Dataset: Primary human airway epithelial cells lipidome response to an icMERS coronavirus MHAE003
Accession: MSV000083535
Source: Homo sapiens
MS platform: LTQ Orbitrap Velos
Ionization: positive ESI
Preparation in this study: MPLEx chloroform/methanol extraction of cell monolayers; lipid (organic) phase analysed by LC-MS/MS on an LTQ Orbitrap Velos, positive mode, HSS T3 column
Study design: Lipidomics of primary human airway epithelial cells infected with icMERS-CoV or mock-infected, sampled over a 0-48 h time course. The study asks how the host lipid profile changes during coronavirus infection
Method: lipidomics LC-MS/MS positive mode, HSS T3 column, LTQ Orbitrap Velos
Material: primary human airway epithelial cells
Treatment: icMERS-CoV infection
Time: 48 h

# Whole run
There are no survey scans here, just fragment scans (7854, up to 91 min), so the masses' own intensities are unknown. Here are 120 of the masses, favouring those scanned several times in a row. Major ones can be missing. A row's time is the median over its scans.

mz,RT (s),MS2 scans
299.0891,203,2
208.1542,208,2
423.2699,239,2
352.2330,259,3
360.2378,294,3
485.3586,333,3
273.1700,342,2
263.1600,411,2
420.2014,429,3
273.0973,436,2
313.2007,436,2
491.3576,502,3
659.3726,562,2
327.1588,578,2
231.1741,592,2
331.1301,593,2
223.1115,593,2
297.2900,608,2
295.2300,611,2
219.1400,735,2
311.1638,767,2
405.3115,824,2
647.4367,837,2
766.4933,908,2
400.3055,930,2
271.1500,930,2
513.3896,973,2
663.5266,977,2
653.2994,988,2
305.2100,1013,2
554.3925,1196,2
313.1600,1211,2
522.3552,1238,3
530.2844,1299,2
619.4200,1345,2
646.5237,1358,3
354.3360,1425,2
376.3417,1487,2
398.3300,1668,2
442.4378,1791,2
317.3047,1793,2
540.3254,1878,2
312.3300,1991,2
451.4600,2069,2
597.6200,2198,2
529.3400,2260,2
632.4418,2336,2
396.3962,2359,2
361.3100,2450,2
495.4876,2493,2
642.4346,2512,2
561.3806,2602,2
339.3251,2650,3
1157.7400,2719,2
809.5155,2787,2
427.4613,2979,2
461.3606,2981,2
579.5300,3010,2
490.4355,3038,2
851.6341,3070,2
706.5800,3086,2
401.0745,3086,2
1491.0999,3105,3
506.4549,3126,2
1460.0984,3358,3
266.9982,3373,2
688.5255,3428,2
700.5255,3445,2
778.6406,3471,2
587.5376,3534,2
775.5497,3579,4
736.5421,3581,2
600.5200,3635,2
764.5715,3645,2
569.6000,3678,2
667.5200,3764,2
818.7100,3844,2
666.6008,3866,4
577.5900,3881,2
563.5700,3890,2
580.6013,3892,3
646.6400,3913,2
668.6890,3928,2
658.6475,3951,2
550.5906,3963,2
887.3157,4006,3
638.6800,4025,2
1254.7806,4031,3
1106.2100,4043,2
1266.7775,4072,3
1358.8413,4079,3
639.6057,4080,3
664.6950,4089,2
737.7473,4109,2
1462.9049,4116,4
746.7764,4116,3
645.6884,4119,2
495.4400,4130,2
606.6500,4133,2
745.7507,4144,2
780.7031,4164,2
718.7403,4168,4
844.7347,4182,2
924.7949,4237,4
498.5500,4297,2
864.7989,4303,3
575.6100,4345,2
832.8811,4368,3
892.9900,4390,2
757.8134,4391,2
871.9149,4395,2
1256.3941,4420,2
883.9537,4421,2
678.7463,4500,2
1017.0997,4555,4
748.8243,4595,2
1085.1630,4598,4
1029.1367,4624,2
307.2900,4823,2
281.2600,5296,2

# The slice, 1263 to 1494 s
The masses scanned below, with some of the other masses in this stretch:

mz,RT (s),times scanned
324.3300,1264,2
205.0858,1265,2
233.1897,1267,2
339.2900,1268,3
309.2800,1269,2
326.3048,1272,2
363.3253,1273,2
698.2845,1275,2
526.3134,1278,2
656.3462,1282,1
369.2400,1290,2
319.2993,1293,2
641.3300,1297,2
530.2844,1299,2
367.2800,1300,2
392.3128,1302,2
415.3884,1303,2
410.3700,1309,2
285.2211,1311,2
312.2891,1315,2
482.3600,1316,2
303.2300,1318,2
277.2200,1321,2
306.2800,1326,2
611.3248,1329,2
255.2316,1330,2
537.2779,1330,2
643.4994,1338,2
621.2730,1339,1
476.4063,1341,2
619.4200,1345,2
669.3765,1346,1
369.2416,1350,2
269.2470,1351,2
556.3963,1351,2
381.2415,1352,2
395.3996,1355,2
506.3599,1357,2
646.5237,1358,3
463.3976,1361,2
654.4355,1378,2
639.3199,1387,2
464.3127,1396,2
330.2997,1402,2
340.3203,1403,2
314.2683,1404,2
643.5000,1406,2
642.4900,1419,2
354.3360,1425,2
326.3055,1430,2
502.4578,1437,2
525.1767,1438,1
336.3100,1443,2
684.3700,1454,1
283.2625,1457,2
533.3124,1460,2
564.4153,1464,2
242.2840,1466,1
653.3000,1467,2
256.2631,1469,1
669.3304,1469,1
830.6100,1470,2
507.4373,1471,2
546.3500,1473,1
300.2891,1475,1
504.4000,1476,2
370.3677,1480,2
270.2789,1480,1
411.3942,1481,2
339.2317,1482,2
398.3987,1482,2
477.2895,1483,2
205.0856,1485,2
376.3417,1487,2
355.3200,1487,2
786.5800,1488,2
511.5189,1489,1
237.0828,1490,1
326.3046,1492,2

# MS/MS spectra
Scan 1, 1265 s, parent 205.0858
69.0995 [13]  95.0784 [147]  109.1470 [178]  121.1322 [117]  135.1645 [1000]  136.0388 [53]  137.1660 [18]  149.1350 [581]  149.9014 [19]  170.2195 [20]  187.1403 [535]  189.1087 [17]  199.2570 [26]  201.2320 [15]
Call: Ion formula C12H13O3+; adduct and structure open. This scan alone may not settle the call. Some main peaks are unassigned, so the spectrum may be mixed.

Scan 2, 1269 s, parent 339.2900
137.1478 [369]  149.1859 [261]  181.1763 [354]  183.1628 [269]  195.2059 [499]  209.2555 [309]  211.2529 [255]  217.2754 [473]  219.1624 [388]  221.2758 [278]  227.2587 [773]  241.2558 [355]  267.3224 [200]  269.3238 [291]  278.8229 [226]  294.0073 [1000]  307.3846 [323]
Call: Ion formula C21H39O3+; adduct and structure open. This scan alone may not settle the call. Some main peaks are unassigned, so the spectrum may be mixed.

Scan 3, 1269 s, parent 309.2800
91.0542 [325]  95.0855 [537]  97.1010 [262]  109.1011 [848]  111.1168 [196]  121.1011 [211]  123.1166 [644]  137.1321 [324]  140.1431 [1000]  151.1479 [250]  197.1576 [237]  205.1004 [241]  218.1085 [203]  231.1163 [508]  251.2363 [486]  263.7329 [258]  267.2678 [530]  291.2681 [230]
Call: Small ions: 151.1479 C11H19+, 137.1321 C10H17+, 123.1166 C9H15+, 121.1011 C9H13+, 111.1168 C8H15+, 109.1011 C8H13+, 97.1010 C7H13+, 95.0855 C7H11+, 91.0542 C7H7+. No formula scored well. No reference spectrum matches.

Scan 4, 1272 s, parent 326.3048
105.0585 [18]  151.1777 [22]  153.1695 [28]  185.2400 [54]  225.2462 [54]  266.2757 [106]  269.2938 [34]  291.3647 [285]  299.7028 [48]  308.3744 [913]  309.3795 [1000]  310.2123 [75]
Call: Ion formula C20H40NO2+; adduct and structure open. Some main peaks are unassigned, so the spectrum may be mixed.

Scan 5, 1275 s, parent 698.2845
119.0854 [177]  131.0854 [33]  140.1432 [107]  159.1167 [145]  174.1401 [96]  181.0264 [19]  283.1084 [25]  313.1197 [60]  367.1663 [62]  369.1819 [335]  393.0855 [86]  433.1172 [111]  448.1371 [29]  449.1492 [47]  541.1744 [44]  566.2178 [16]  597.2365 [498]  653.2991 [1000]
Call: Small ions: 159.1167 C12H15+, 140.1432 C9H18N+, 119.0854 C9H11+. No formula scored well. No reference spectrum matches.

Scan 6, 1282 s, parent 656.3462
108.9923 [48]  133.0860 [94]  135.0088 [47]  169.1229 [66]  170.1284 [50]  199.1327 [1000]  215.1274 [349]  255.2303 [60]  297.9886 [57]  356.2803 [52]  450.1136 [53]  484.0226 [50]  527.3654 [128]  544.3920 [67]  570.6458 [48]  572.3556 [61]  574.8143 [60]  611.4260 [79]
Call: Small ions: 169.1229 C10H17O2+, 133.0860 C6H13O3+. No formula scored well. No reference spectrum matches.

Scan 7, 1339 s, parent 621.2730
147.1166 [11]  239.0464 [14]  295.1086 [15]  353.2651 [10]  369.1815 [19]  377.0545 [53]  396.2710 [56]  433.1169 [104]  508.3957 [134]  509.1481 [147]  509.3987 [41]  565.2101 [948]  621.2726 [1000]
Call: Formula only (level 4): C35H38F2N2O6, [M+H]+.
Fragment ions:
  377.0545 = C20H10FN2O5+
  433.1169 = C24H18FN2O5+
  509.1481 = C27H23F2N2O6+
  565.2101 = C31H31F2N2O6+
  621.2726 = precursor

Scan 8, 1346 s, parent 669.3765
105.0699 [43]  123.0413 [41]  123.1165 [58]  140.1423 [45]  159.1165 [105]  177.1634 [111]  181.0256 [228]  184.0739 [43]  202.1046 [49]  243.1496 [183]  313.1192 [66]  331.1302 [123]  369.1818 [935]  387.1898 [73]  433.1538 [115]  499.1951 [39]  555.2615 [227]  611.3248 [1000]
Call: Small ions: 159.1165 C12H15+, 123.1165 C9H15+. No formula scored well. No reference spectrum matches.

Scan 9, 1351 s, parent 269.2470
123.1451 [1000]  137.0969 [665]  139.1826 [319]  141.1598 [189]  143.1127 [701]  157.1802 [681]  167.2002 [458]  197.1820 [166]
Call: Ion formula C17H33O2+; adduct and structure open. This scan alone may not settle the call. Some main peaks are unassigned, so the spectrum may be mixed.

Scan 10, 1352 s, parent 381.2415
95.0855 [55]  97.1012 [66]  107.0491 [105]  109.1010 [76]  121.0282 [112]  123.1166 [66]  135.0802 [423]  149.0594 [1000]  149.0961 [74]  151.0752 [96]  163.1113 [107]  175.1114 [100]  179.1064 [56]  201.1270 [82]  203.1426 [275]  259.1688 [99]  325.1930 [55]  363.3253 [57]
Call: Best ion formula, uncertain: C25H33O3+. (p = 0.89).
Fragment ions:
  95.0855 = C7H11+
  97.1012 = C7H13+
  107.0491 = C7H7O+
  109.1010 = C8H13+
  121.0282 = C7H5O2+
  123.1166 = C9H15+
  135.0802 = C9H11O+
  149.0594 = C9H9O2+
  149.0961 = C10H13O+
  151.0752 = C9H11O2+
  163.1113 = C11H15O+
  175.1114 = C12H15O+
  179.1064 = C11H15O2+
  201.1270 = C14H17O+
  203.1426 = C14H19O+
  259.1688 = C17H23O2+

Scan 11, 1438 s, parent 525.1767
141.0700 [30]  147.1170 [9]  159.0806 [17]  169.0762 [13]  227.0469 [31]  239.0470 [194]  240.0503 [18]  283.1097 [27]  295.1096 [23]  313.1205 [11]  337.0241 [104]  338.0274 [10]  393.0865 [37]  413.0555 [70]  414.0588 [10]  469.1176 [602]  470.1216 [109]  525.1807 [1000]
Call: Formula candidates: C32H26N2NaO4+ 0.54. Top candidate: [M+Na]+ of C32H26N2O4. If C32H26N2NaO4+: assigned product ions: 469.1176 C28H18N2NaO4+, 227.0469 C15H8NaO+, 141.0700 C11H9+. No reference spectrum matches.

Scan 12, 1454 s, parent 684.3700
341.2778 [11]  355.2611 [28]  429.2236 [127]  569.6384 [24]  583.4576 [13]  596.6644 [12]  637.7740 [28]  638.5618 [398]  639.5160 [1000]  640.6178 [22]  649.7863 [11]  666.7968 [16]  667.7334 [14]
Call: Reads as siloxane background ion. This scan alone may not settle the call. (p = 0.93)

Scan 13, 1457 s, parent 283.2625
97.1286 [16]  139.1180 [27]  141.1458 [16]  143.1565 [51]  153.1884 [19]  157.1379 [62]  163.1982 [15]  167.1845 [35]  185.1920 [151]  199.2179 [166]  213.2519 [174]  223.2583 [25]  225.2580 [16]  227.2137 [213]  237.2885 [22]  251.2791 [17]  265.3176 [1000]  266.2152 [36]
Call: Ion formula C18H35O2+; adduct and structure open. This scan alone may not settle the call. Some main peaks are unassigned, so the spectrum may be mixed.

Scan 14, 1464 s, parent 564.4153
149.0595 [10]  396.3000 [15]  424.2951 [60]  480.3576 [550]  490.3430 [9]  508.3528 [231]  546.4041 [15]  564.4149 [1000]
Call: Best ion formula, uncertain: C35H54N3O3+. (p = 0.52).
Fragment ions:
  424.2951 = C26H38N3O2+
  480.3576 = C30H46N3O2+
  508.3528 = C31H46N3O3+
  564.4149 = precursor

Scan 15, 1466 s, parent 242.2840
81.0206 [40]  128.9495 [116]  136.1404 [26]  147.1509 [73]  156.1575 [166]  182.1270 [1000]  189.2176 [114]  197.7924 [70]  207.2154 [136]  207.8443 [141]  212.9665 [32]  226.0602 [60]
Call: Ion formula C16H36N+; adduct and structure open. Some main peaks are unassigned, so the spectrum may be mixed.

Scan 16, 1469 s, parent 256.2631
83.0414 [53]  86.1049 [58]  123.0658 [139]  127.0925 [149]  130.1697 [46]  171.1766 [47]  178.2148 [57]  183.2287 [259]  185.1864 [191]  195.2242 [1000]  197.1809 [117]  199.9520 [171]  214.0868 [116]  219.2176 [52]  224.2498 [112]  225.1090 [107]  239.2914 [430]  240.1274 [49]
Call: Best ion formula, uncertain: C16H34NO+. This scan alone may not settle the call. Some main peaks are unassigned, so the spectrum may be mixed.

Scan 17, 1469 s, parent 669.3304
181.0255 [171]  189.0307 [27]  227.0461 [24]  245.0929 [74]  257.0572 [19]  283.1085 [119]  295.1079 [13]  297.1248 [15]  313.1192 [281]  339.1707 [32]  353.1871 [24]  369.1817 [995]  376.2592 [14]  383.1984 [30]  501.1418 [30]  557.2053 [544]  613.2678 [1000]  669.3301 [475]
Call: Neutral losses: C4H8 to 613.2678. Formula candidates: C41H46N2NaO5+ 0.13. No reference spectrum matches.

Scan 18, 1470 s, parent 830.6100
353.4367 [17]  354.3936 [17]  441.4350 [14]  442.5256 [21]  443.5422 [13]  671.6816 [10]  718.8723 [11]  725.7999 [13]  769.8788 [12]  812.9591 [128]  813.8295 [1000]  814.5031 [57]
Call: Best ion formula, uncertain: C42H86NO14+. The selected precursor is its M+2 isotope peak.

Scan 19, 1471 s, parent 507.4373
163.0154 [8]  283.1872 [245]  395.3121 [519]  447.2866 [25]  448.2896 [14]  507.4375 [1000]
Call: Formula candidates: C30H60NaO4+ 0.10. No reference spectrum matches.

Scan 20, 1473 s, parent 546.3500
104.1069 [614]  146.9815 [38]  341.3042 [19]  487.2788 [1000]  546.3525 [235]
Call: Probably LPC 18:0, C26H54NO7P, as [M+Na]+. (p = 0.70).
Fragment ions:
  104.1069 = C5H14NO+
  487.2788 = C23H45NaO7P+
  546.3525 = precursor

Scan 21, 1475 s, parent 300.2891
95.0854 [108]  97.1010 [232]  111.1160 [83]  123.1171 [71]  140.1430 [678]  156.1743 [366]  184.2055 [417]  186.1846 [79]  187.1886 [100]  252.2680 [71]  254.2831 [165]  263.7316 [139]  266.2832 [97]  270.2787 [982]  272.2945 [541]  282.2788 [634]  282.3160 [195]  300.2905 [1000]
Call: C18H38NO2+; most likely C18H37NO2 as [M+H]+. No structure assigned. (p = 0.97).
Fragment ions:
  95.0854 = C7H11+
  97.1010 = C7H13+
  111.1160 = C8H15+
  123.1171 = C9H15+
  140.1430 = C9H18N+
  156.1743 = C10H22N+
  184.2055 = C12H26N+
  186.1846 = C11H24NO+
  252.2680 = C17H34N+
  254.2831 = C17H36N+
  270.2787 = C17H36NO+
  272.2945 = C17H38NO+
  282.2788 = C18H36NO+
  300.2905 = precursor

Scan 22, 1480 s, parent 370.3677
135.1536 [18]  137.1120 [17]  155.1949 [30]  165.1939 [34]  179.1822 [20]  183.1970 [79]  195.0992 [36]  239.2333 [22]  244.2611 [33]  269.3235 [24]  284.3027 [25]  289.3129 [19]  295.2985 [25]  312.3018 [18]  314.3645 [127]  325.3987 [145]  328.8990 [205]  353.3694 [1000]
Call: Best ion formula, uncertain: C23H48NO2+. This scan alone may not settle the call. Some main peaks are unassigned, so the spectrum may be mixed.

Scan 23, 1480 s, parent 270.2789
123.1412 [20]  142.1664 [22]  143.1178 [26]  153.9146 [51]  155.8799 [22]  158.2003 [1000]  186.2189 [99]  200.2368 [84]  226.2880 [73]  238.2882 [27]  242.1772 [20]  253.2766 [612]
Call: Best ion formula, uncertain: C17H36NO+. Some main peaks are unassigned, so the spectrum may be mixed.

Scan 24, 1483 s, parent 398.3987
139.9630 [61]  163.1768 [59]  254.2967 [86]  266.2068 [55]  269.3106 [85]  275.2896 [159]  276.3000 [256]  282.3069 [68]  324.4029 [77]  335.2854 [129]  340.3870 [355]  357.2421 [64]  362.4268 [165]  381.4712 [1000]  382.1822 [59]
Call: Best ion formula, uncertain: C25H52NO2+. This scan alone may not settle the call. Some main peaks are unassigned, so the spectrum may be mixed.

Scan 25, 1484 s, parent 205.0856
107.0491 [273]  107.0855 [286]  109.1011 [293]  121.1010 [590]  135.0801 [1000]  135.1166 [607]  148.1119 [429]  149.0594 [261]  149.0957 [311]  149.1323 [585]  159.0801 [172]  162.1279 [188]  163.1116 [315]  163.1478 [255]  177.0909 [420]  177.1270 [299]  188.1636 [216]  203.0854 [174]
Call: Ion formula C12H13O3+; adduct and structure open.

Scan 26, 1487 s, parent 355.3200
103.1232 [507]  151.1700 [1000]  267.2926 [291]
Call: Best ion formula, uncertain: C22H43O3+. This scan alone may not settle the call. Some main peaks are unassigned, so the spectrum may be mixed.

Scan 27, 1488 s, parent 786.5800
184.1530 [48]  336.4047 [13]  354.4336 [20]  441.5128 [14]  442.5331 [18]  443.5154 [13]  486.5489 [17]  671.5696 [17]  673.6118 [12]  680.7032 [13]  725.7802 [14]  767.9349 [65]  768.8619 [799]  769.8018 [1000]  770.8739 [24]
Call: Best ion formula, uncertain: C40H82NO13+. The selected precursor is its M+2 isotope peak.

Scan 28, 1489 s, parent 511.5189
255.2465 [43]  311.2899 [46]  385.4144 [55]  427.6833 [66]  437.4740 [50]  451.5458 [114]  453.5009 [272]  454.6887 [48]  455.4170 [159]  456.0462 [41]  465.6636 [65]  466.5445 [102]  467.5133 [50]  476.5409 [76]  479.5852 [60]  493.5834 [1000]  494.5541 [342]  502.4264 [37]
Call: Best ion formula, uncertain: C32H67N2O2+. This scan alone may not settle the call. Some main peaks are unassigned, so the spectrum may be mixed.

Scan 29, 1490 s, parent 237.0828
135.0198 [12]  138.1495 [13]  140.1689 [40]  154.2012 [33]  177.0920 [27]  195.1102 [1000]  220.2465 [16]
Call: Reads as inorganic or metal-containing ion. This scan alone may not settle the call. (p = 0.91)

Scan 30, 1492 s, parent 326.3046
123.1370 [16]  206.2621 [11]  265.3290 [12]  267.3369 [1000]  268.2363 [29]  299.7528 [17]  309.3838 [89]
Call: Ion formula C20H40NO2+; adduct and structure open. Some main peaks are unassigned, so the spectrum may be mixed.

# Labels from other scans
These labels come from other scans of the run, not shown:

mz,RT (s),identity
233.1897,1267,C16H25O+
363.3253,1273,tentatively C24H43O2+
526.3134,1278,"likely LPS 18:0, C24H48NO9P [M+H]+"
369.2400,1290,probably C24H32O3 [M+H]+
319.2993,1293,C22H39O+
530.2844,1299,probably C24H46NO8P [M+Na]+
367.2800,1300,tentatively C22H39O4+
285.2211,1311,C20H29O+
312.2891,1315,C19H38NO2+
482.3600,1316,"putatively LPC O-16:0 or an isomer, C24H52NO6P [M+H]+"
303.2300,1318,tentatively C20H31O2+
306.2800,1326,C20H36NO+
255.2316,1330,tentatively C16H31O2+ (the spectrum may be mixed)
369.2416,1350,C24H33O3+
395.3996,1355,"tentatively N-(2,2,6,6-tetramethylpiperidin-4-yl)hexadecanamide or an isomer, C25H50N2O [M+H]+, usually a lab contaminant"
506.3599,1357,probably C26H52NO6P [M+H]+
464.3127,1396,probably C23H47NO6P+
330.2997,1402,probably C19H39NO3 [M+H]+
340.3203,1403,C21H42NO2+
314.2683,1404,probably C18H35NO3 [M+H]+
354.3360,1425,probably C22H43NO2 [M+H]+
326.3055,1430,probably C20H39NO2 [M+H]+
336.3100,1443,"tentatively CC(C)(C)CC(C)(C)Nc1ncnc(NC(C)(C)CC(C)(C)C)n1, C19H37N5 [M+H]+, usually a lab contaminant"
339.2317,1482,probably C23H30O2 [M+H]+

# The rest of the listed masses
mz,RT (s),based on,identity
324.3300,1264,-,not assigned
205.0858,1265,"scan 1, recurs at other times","probably C12H13O3+ (the spectrum may be mixed) (perhaps background, or a peak's tail)"
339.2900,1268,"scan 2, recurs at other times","probably C21H39O3+ (the spectrum may be mixed) (perhaps background, or a peak's tail)"
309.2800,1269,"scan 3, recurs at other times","not assigned (perhaps background, or a peak's tail)"
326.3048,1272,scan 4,probably C20H40NO2+ (the spectrum may be mixed)
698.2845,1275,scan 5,not assigned
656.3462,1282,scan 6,not assigned
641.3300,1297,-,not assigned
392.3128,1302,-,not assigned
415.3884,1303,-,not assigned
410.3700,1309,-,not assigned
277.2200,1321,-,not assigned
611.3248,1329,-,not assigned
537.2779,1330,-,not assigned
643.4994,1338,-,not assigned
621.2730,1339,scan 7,probably C35H38F2N2O6 [M+H]+
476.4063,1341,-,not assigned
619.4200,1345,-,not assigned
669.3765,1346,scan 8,not assigned
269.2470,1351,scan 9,probably C17H33O2+ (the spectrum may be mixed)
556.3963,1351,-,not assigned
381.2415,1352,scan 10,tentatively C25H33O3+
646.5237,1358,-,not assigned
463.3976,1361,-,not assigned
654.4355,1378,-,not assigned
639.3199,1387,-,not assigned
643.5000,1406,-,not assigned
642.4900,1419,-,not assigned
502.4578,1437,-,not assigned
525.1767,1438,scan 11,not assigned
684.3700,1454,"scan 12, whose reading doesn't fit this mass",not assigned
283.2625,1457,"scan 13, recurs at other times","probably C18H35O2+ (the spectrum may be mixed) (perhaps background, or a peak's tail)"
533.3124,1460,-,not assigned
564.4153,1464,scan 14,tentatively C35H54N3O3+
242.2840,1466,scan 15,probably C16H36N+ (the spectrum may be mixed)
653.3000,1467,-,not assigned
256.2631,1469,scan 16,tentatively C16H34NO+ (the spectrum may be mixed)
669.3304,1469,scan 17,not assigned
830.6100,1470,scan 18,perhaps an isotope peak of C42H86NO14+
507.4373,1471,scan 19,not assigned
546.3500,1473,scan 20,"likely LPC 18:0, C26H54NO7P [M+Na]+"
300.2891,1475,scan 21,probably C18H37NO2 [M+H]+
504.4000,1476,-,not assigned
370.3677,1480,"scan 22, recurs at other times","tentatively C23H48NO2+ (the spectrum may be mixed) (perhaps background, or a peak's tail)"
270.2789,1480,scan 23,tentatively C17H36NO+ (the spectrum may be mixed)
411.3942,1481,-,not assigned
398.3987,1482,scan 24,tentatively C25H52NO2+ (the spectrum may be mixed)
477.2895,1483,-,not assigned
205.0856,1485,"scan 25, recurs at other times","probably C12H13O3+ (perhaps background, or a peak's tail)"
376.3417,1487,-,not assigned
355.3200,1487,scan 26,tentatively C22H43O3+ (the spectrum may be mixed)
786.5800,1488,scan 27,perhaps an isotope peak of C40H82NO13+
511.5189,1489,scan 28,tentatively C32H67N2O2+ (the spectrum may be mixed)
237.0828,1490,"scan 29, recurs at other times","probably an inorganic or metal-containing ion (perhaps background, or a peak's tail)"
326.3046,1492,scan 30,probably C20H40NO2+ (the spectrum may be mixed)